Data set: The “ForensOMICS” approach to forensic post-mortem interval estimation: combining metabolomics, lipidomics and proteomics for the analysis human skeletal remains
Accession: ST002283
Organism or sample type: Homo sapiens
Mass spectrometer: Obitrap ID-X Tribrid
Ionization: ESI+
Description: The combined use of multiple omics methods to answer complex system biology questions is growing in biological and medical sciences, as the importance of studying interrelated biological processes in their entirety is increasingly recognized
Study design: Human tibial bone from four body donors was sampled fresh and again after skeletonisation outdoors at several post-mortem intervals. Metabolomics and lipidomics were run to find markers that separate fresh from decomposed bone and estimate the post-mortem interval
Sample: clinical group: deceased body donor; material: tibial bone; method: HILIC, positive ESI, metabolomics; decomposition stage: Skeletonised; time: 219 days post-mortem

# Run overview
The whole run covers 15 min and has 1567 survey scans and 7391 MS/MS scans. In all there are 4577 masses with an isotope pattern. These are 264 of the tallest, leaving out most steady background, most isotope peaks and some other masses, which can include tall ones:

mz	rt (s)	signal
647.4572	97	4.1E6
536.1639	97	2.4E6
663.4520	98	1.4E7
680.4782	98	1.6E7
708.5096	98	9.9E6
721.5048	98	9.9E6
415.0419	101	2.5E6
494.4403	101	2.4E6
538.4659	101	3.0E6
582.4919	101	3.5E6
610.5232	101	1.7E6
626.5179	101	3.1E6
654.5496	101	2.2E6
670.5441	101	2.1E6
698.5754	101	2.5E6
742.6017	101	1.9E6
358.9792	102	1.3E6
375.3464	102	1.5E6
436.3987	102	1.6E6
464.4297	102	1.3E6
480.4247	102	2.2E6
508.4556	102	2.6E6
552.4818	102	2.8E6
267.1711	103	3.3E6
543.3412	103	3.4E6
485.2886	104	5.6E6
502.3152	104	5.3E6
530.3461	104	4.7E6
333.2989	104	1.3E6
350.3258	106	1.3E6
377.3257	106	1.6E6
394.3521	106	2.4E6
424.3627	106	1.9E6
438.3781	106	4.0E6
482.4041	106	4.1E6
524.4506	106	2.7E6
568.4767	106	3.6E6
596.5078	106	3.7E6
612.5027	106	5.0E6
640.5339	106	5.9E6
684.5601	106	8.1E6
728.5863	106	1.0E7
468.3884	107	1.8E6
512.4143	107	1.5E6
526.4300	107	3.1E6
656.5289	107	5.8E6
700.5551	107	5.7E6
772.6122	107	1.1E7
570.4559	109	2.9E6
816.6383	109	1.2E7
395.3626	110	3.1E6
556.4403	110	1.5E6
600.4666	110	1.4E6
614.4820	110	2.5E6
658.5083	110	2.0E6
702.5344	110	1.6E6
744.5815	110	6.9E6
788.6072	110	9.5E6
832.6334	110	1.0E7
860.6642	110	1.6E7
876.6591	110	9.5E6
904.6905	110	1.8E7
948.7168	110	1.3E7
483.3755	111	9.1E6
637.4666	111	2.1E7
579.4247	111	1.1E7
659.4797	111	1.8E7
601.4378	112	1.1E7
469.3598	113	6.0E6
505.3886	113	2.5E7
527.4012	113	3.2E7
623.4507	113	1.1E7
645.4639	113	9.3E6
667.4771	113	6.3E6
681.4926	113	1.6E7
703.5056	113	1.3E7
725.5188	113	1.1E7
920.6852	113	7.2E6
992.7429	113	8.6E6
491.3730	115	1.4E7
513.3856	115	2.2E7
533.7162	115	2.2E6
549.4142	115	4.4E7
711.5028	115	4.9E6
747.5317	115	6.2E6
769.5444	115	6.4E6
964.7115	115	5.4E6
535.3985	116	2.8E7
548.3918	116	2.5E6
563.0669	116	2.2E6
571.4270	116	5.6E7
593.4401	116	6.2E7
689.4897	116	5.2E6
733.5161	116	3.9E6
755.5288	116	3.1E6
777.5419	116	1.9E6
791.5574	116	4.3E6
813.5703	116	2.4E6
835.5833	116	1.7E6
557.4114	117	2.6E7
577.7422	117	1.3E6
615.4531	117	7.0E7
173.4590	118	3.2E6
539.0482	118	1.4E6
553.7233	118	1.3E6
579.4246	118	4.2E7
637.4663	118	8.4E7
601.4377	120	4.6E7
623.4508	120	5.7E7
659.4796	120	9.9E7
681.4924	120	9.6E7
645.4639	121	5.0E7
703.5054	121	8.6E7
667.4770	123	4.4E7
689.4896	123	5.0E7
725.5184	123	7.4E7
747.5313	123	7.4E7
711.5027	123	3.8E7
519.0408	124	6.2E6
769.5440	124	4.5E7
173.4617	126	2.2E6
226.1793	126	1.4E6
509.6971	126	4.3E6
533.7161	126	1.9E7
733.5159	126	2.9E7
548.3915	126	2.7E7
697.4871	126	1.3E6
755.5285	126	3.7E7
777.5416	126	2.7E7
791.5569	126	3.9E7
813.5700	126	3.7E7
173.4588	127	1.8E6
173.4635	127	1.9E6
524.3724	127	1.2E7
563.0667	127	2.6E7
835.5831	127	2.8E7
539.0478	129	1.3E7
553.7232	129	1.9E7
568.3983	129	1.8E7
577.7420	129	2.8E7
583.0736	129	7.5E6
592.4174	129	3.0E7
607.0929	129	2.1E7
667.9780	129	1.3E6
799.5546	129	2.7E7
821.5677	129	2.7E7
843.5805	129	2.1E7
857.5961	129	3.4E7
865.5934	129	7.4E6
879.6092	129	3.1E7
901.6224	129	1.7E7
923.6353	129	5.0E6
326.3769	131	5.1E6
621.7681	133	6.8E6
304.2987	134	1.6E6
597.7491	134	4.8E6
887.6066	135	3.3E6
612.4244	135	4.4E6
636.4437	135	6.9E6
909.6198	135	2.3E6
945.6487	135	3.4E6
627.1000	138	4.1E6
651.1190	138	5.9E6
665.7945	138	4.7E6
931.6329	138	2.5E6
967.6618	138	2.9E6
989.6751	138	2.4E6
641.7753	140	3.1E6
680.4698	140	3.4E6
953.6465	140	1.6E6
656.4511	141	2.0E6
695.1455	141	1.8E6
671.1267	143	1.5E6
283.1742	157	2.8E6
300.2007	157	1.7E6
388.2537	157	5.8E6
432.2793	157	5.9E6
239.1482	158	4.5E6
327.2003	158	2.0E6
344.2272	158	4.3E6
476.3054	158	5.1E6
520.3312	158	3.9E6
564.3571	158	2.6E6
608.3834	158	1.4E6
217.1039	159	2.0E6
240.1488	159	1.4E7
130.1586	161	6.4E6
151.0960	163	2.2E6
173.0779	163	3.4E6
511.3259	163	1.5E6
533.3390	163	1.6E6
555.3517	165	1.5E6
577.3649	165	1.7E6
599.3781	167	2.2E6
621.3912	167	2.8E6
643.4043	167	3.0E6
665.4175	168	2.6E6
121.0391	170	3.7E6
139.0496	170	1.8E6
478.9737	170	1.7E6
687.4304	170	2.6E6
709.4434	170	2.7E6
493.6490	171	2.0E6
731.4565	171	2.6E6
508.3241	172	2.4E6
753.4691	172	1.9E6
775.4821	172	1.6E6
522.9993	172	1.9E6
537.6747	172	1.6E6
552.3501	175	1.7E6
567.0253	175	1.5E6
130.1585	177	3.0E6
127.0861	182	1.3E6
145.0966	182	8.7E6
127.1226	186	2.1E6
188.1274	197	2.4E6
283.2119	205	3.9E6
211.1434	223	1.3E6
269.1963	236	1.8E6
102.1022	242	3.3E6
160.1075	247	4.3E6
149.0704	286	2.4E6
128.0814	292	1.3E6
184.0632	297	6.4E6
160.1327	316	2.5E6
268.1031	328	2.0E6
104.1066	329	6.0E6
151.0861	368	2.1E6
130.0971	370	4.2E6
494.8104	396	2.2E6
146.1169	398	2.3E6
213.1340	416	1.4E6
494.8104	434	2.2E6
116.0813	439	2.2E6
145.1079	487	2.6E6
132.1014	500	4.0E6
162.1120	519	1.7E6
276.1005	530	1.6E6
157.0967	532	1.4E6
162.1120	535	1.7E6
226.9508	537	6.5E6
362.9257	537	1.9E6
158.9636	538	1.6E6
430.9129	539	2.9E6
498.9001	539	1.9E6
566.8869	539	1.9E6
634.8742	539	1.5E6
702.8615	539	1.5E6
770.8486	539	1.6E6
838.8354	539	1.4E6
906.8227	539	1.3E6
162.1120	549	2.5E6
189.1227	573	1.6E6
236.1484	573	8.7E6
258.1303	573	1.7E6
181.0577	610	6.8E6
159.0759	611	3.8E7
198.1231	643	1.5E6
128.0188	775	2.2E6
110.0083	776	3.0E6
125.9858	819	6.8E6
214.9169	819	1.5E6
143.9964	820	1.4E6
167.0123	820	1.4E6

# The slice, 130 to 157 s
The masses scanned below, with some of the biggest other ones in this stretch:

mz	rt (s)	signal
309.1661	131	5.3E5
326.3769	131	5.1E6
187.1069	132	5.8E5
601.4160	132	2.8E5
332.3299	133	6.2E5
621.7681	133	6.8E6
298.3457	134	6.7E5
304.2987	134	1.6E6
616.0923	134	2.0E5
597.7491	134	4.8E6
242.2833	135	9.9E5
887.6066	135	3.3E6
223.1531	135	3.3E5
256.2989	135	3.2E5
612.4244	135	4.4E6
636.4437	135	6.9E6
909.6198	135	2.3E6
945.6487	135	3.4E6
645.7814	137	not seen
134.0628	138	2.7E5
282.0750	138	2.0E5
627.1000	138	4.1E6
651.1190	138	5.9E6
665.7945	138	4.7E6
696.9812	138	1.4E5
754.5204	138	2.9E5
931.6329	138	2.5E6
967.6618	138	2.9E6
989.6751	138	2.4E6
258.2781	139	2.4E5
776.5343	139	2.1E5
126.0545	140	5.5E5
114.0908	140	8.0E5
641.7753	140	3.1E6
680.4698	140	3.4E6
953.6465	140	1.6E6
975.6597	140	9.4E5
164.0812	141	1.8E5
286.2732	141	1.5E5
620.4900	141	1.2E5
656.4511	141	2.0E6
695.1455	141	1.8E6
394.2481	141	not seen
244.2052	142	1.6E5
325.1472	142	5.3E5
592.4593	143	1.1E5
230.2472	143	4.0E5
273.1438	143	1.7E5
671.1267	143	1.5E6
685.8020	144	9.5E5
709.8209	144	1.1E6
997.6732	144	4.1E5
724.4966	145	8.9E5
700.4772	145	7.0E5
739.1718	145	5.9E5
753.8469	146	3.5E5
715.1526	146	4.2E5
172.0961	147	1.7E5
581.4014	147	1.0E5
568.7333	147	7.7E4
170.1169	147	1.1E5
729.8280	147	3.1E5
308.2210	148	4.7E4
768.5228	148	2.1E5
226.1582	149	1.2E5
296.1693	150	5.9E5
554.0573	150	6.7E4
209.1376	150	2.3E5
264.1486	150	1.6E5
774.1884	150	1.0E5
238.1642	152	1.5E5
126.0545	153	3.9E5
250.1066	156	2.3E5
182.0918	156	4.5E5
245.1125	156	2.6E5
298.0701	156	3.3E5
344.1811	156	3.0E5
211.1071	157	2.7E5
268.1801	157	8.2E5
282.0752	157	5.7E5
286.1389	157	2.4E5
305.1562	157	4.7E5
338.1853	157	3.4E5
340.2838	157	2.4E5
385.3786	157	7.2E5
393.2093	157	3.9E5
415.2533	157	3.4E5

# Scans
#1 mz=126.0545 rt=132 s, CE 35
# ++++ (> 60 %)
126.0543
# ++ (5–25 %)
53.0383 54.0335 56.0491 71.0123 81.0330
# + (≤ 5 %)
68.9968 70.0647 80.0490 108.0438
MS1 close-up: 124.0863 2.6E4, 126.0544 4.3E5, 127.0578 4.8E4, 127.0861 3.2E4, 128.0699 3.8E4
Likely formula C6H7NO2 ([M+H]+, ion C6H8NO2+). (p = 0.99).
Structure candidates for C6H7NO2 [M+H]+, most likely first: 2-methyl-4H-1,4-oxazepin-5-one, CC1=CNC(=O)C=CO1 (6%); Cc1occc(=O)c1N (in silico) (4%); Cc1c(N)occc1=O (in silico) (3%); something else (87%)

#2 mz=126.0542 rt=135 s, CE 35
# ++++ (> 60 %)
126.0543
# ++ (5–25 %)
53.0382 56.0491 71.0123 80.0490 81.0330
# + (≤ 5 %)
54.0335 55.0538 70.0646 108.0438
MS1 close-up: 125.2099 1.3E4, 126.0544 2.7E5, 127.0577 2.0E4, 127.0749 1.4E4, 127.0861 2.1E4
Likely formula C6H7NO2 ([M+H]+, ion C6H8NO2+). (p = 0.99).
Structure candidates for C6H7NO2 [M+H]+, most likely first: 2-methyl-4H-1,4-oxazepin-5-one, CC1=CNC(=O)C=CO1 (6%); Cc1occc(=O)c1N (in silico) (4%); Cc1c(N)occc1=O (in silico) (3%); something else (87%)

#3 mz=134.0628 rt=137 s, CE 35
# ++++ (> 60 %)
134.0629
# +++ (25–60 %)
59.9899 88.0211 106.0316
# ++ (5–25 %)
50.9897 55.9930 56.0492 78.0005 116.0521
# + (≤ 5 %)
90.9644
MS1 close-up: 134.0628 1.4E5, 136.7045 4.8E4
Likely formula C5H11NOS ([M+H]+, ion C5H12NOS+). (p = 0.98)

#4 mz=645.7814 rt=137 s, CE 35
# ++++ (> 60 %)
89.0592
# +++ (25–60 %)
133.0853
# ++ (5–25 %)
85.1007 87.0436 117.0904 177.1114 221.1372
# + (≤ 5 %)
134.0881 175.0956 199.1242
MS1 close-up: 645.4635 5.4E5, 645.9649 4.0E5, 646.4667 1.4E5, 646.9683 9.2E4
Formula: undetermined. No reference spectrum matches.

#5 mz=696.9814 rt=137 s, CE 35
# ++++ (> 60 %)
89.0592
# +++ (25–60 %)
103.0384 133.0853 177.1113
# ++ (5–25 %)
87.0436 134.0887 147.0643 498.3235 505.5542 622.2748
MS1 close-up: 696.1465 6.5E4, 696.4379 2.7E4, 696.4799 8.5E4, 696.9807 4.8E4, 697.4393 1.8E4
Formula candidates: C22H19O22P2+ 0.27. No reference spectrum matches. The spectrum may be mixed.

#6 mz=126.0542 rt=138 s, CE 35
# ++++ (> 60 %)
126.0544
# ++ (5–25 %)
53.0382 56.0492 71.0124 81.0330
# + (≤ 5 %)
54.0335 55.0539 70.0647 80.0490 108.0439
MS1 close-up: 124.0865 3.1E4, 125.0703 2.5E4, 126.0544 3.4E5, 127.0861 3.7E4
Likely formula C6H7NO2 ([M+H]+, ion C6H8NO2+). (p = 0.99).
Structure candidates for C6H7NO2 [M+H]+, most likely first: 2-methyl-4H-1,4-oxazepin-5-one, CC1=CNC(=O)C=CO1 (6%); Cc1occc(=O)c1N (in silico) (4%); Cc1c(N)occc1=O (in silico) (3%); something else (87%)

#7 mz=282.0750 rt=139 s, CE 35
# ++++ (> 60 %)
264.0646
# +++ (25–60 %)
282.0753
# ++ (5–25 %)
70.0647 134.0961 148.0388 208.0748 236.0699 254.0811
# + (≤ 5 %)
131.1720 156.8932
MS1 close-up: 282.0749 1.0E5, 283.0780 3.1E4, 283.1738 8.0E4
Likely formula C16H11NO4 ([M+H]+, ion C16H12NO4+). (p = 0.94)

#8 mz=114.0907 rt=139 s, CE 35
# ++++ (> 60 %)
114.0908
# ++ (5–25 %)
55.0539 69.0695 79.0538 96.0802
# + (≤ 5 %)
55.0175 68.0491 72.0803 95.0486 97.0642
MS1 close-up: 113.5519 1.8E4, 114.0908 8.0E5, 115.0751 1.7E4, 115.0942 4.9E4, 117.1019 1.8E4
The ion is C6H12NO+. (p = 1.00)

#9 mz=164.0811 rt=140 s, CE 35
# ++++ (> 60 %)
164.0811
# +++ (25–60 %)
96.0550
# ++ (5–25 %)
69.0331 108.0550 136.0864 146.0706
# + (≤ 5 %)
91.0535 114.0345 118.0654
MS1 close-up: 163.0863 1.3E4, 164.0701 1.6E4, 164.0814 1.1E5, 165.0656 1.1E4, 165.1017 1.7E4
The ion is C8H10N3O+. (p = 1.00)

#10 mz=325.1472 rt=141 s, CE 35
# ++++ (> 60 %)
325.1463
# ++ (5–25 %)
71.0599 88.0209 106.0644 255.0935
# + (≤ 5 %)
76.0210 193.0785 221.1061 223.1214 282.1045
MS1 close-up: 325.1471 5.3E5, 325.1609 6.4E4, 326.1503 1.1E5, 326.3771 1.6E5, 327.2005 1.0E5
Likely formula C18H20N4S ([M+H]+, ion C18H21N4S+). (p = 0.89)

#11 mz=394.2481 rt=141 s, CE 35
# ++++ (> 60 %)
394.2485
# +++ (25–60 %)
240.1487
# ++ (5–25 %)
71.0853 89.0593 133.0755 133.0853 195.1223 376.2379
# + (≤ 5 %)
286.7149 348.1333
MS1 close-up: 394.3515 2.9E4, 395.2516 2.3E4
Precursor loses H2O to 376.2379. Formula: undetermined. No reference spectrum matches.

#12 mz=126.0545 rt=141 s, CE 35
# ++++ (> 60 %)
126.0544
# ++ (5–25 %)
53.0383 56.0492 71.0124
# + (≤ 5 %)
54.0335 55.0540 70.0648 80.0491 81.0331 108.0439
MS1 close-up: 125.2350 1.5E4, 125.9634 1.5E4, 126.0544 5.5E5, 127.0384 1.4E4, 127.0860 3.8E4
Likely formula C6H7NO2 ([M+H]+, ion C6H8NO2+). (p = 0.99).
Structure candidates for C6H7NO2 [M+H]+, most likely first: 2-methyl-4H-1,4-oxazepin-5-one, CC1=CNC(=O)C=CO1 (6%); Cc1occc(=O)c1N (in silico) (4%); Cc1c(N)occc1=O (in silico) (3%); something else (87%)

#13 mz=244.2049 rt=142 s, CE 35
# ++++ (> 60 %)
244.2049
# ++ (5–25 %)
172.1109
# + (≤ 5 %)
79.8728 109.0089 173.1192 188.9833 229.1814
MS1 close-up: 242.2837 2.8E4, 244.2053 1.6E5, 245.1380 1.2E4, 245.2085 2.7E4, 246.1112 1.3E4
The ion is C17H26N+. (p = 0.91)

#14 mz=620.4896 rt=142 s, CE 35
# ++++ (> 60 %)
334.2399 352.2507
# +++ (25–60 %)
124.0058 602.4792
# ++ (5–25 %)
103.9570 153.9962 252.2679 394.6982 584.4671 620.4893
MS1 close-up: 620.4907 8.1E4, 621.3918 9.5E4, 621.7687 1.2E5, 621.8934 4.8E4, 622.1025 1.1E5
Precursor loses H2O to 602.4792, 2 H2O to 584.4671. [M+H]+ of C34H69NO6S; a weak lead is Sulfobacin A, CC(C)CCCCCCCCCCCC(O)CC(=O)NC(CS(=O)(=O)O)C(O)CCCCCCCCCCCC(C)C or something close to it. (p = 0.51). Class: Fatty Acyls.
Structure candidates for C34H69NO6S [M+H]+, most likely first: Sulfobacin A, CC(C)CCCCCCCCCCCC(O)CC(=O)NC(CS(=O)(=O)O)C(O)CCCCCCCCCCCC(C)C (32%); CCCCCCCCCCCCCCCC(O)C(=O)NC(CS(=O)(=O)O)C(O)CCCCCCCCCCCCCC (9%); something else (59%)

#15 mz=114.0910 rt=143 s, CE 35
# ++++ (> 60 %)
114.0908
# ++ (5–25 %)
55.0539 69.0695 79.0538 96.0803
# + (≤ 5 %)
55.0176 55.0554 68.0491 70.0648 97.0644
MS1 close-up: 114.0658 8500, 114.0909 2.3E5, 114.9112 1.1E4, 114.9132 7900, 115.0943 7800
The ion is C6H12NO+. (p = 1.00)

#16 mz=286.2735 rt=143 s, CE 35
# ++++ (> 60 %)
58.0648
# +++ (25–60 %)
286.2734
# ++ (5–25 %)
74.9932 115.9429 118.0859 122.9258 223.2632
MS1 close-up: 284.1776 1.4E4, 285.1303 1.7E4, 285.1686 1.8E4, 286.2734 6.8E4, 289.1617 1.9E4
The ion is C17H36NO2+. (p = 0.98).
Structure candidates for C17H35NO2 [M+H]+, most likely first: 3-aminopropyl tetradecanoate, CCCCCCCCCCCCCC(=O)OCCCN (11%); dodecyl 3-(dimethylamino)propanoate, CCCCCCCCCCCCOC(=O)CCN(C)C (5%); something else (84%)

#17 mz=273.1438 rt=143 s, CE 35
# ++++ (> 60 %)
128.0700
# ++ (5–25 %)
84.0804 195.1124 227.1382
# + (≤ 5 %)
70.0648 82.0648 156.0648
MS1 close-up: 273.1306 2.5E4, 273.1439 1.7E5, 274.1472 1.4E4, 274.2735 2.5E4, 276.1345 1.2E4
Likely formula C12H20N2O5 ([M+H]+, ion C12H21N2O5+). (p = 0.98). Class: Carboxylic acids and derivatives.
Structure candidates for C12H20N2O5 [M+H]+, most likely first: COC(=O)N1CCCC1C(=O)NC(C(=O)O)C(C)C (in silico) (22%); something else (78%)

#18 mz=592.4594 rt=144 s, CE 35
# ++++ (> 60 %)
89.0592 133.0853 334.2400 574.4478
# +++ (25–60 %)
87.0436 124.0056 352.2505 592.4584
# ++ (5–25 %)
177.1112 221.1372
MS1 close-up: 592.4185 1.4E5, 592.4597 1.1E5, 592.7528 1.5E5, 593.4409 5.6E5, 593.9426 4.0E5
Precursor loses H2O to 574.4478. [M+H]+ of C32H65NO6S; a weak lead is CC(C)CCCCCCCCCCCC(O)C(CS(=O)(=O)O)NC(=O)C(O)CCCCCCCCCCC(C)C or something close to it. (p = 0.51) Class: Fatty Acyls. The spectrum may be mixed.
Structure candidates for C32H65NO6S [M+H]+, most likely first: CC(C)CCCCCCCCCCCC(O)C(CS(=O)(=O)O)NC(=O)C(O)CCCCCCCCCCC(C)C (21%); CCCCCCCCCCCCCCC(O)C(CS(=O)(=O)O)NC(=O)C(O)CCCCCCCCCCCCC (3%); something else (76%)

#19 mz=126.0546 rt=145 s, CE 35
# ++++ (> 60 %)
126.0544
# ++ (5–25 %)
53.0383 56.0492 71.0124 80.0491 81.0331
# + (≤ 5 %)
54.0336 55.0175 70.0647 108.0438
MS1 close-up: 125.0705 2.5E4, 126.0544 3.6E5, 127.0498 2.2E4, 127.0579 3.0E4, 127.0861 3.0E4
Likely formula C6H7NO2 ([M+H]+, ion C6H8NO2+). (p = 0.99).
Structure candidates for C6H7NO2 [M+H]+, most likely first: 2-methyl-4H-1,4-oxazepin-5-one, CC1=CNC(=O)C=CO1 (6%); Cc1occc(=O)c1N (in silico) (4%); Cc1c(N)occc1=O (in silico) (3%); something else (87%)

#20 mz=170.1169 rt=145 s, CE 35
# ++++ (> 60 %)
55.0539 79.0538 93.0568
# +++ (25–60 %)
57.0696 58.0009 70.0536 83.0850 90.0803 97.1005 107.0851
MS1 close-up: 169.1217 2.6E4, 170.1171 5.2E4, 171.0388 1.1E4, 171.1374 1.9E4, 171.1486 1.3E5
The ion is C9H16NO2+. (p = 1.00)

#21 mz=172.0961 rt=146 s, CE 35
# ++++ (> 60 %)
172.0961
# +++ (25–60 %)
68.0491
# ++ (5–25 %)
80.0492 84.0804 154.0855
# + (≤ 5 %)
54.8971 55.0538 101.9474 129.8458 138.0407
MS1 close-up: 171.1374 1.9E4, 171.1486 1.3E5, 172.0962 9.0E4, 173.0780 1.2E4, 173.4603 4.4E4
The ion is C8H14NO3+. (p = 0.97).
Structure candidates for C8H13NO3 [M+H]+, most likely first: COC(=O)C1CC2NC1CC2O (9%); 2-(hydroxymethyl)-3-oxa-6-azatricyclo[4.3.0.02,4]nonan-9-ol, OCC12OC1CN1CCC(O)C12 (in silico) (5%); something else (86%)

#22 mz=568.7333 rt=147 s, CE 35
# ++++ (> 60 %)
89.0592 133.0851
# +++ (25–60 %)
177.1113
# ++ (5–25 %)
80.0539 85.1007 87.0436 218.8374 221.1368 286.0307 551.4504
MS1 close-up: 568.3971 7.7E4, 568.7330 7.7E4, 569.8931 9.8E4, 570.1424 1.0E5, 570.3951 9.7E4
Formula: undetermined. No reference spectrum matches. The spectrum may be mixed.

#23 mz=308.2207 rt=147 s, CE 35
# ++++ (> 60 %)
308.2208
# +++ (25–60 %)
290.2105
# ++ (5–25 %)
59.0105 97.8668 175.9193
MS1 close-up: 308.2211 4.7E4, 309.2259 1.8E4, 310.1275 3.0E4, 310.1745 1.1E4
The ion is C18H30NO3+. (p = 0.93).
Structure candidates for C18H29NO3 [M+H]+, most likely first: O=C(O)CC1(CN2CC3(CCCCC3)CC2=O)CCCCC1 (28%); something else (72%)

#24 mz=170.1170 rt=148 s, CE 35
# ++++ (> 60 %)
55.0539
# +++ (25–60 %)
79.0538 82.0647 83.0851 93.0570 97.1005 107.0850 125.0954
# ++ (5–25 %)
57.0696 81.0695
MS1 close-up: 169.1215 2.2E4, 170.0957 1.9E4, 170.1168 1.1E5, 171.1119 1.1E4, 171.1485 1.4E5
The ion is C9H16NO2+. (p = 1.00)

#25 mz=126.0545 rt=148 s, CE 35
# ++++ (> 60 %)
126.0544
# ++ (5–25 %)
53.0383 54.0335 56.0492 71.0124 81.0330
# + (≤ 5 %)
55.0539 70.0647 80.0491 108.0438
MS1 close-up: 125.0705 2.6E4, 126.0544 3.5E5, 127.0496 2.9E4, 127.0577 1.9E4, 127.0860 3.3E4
Likely formula C6H7NO2 ([M+H]+, ion C6H8NO2+). (p = 0.99).
Structure candidates for C6H7NO2 [M+H]+, most likely first: 2-methyl-4H-1,4-oxazepin-5-one, CC1=CNC(=O)C=CO1 (6%); Cc1occc(=O)c1N (in silico) (4%); Cc1c(N)occc1=O (in silico) (3%); something else (87%)

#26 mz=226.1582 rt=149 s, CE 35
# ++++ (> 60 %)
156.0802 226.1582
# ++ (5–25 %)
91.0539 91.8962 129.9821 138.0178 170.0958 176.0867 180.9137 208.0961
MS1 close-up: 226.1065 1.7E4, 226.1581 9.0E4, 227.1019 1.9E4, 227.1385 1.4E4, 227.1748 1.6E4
The ion is C16H20N+. (p = 0.99)

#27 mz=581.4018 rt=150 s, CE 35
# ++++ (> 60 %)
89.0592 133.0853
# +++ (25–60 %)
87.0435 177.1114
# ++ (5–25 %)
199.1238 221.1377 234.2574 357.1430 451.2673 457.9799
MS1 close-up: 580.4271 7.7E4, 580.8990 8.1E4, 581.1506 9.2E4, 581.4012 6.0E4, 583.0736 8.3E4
Formula candidates: C33H57O8+ 0.33. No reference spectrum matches. The spectrum may be mixed.

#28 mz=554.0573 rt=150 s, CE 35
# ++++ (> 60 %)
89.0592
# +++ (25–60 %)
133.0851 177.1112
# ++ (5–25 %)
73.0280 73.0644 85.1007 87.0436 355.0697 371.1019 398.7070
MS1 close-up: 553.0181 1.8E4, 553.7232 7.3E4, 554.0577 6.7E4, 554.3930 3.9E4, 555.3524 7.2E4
Formula: undetermined. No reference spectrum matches. The spectrum may be mixed.

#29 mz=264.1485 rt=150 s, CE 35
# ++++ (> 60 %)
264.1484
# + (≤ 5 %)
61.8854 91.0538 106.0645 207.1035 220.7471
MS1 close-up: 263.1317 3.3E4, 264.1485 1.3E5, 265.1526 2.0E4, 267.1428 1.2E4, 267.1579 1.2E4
Likely formula C17H17N3 ([M+H]+, ion C17H18N3+). (p = 0.72).
Structure candidates for C17H17N3 [M+H]+, most likely first: 4,5-bis(4-methylphenyl)-1H-imidazol-2-amine, Cc1ccc(-c2nc(N)[nH]c2-c2ccc(C)cc2)cc1 (28%); something else (72%)

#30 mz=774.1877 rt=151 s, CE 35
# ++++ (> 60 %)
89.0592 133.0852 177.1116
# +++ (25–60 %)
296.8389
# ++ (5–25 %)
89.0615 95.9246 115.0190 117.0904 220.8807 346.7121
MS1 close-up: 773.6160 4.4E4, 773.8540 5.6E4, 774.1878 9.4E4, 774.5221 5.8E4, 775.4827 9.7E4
Formula: undetermined. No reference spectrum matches. The spectrum may be mixed.

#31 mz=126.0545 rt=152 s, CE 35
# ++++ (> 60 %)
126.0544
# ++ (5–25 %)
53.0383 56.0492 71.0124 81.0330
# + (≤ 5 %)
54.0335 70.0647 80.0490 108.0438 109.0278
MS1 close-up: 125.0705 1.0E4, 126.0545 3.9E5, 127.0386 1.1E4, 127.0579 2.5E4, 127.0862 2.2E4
Likely formula C6H7NO2 ([M+H]+, ion C6H8NO2+). (p = 0.99).
Structure candidates for C6H7NO2 [M+H]+, most likely first: 2-methyl-4H-1,4-oxazepin-5-one, CC1=CNC(=O)C=CO1 (6%); Cc1occc(=O)c1N (in silico) (4%); Cc1c(N)occc1=O (in silico) (3%); something else (87%)

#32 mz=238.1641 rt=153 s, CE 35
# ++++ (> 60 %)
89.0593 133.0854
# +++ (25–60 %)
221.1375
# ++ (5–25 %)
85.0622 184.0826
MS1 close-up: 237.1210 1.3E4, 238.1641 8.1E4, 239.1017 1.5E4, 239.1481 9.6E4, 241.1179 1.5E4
The ion is C10H24NO5+. (p = 1.00) Class: Organooxygen compounds.

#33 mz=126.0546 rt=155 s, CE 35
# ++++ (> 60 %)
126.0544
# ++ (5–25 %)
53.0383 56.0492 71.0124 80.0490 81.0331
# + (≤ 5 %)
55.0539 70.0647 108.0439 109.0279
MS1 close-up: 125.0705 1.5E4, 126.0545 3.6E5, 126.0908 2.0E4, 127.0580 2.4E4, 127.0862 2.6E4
The ion is C6H8NO2+. (p = 1.00)

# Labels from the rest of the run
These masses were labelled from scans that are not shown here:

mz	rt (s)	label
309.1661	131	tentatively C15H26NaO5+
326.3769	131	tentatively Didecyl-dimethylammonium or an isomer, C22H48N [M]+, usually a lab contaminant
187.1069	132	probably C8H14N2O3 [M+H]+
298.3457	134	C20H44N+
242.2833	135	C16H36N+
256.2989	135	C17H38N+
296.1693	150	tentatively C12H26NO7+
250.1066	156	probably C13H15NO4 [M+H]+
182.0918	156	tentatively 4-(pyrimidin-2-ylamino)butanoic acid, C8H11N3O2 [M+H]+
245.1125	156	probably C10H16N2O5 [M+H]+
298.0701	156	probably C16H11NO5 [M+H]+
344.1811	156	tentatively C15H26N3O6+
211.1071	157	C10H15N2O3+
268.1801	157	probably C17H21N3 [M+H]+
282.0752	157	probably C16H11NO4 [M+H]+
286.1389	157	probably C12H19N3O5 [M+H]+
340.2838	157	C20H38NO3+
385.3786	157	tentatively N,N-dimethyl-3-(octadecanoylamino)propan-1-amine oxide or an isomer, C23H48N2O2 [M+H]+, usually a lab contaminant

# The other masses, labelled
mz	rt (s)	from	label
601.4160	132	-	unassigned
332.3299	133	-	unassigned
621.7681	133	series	likely a PEG-type polymer or detergent, one of a series with steps of C2H4O
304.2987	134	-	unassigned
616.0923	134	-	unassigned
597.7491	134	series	likely a PEG-type polymer or detergent, one of a series with steps of C2H4O
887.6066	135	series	likely a PEG-type polymer or detergent, one of a series with steps of C2H4O
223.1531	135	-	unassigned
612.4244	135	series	likely a PEG-type polymer or detergent, one of a series with steps of C2H4O
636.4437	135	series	likely a PEG-type polymer or detergent, one of a series with steps of C2H4O
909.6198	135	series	likely a PEG-type polymer or detergent, one of a series with steps of C2H4O
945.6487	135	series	likely a PEG-type polymer or detergent, one of a series with steps of C2H4O
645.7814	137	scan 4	unassigned
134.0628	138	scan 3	probably C5H11NOS [M+H]+
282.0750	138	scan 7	probably C16H11NO4 [M+H]+
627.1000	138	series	likely a PEG-type polymer or detergent, one of a series with steps of C2H4O
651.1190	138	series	likely a PEG-type polymer or detergent, one of a series with steps of C2H4O
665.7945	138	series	likely a PEG-type polymer or detergent, one of a series with steps of C2H4O
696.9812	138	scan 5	unassigned
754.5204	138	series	likely a PEG-type polymer or detergent, one of a series with steps of C2H4O
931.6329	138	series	likely a PEG-type polymer or detergent, one of a series with steps of C2H4O
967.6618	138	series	likely a PEG-type polymer or detergent, one of a series with steps of C2H4O
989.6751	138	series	likely a PEG-type polymer or detergent, one of a series with steps of C2H4O
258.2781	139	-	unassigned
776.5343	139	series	likely a PEG-type polymer or detergent, one of a series with steps of C2H4O
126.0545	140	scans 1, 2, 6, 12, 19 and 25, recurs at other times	probably C6H7NO2 [M+H]+ (perhaps background, or a peak's tail)
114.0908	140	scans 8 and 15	C6H12NO+
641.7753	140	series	likely a PEG-type polymer or detergent, one of a series with steps of C2H4O
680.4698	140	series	likely a PEG-type polymer or detergent, one of a series with steps of C2H4O
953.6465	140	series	likely a PEG-type polymer or detergent, one of a series with steps of C2H4O
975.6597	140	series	likely a PEG-type polymer or detergent, one of a series with steps of C2H4O
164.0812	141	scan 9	C8H10N3O+
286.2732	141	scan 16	C17H36NO2+
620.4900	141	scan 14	tentatively Sulfobacin A or an isomer, C34H69NO6S [M+H]+
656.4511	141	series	likely a PEG-type polymer or detergent, one of a series with steps of C2H4O
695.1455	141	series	likely a PEG-type polymer or detergent, one of a series with steps of C2H4O
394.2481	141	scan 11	unassigned
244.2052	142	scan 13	C17H26N+
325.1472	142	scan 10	probably C18H20N4S [M+H]+
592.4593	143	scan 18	tentatively CC(C)CCCCCCCCCCCC(O)C(CS(=O)(=O)O)NC(=O)C(O)CCCCCCCCCCC(C)C or an isomer, C32H65NO6S [M+H]+ (the spectrum may be mixed)
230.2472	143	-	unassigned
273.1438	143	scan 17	probably C12H20N2O5 [M+H]+
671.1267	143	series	likely a PEG-type polymer or detergent, one of a series with steps of C2H4O
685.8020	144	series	likely a PEG-type polymer or detergent, one of a series with steps of C2H4O
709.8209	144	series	likely a PEG-type polymer or detergent, one of a series with steps of C2H4O
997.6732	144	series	likely a PEG-type polymer or detergent, one of a series with steps of C2H4O
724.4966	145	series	likely a PEG-type polymer or detergent, one of a series with steps of C2H4O
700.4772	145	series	likely a PEG-type polymer or detergent, one of a series with steps of C2H4O
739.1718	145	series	likely a PEG-type polymer or detergent, one of a series with steps of C2H4O
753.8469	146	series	likely a PEG-type polymer or detergent, one of a series with steps of C2H4O
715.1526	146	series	likely a PEG-type polymer or detergent, one of a series with steps of C2H4O
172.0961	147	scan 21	C8H14NO3+
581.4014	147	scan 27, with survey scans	probably an isotope peak of 580.8997
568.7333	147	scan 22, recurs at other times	unassigned (perhaps background, or a peak's tail)
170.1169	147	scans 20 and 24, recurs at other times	C9H16NO2+ (perhaps background, or a peak's tail)
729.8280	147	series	likely a PEG-type polymer or detergent, one of a series with steps of C2H4O
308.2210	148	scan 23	C18H30NO3+
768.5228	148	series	likely a PEG-type polymer or detergent, one of a series with steps of C2H4O
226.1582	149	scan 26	C16H20N+
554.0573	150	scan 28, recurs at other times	unassigned (perhaps background, or a peak's tail)
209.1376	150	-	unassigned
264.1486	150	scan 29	probably C17H17N3 [M+H]+
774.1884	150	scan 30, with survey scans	probably an isotope peak of 773.8541
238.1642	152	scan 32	C10H24NO5+
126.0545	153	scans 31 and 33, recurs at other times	probably C6H7NO2 [M+H]+ (perhaps background, or a peak's tail)
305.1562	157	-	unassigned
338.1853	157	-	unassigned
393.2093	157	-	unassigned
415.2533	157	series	likely a PEG-type polymer or detergent, one of a series with steps of C2H4O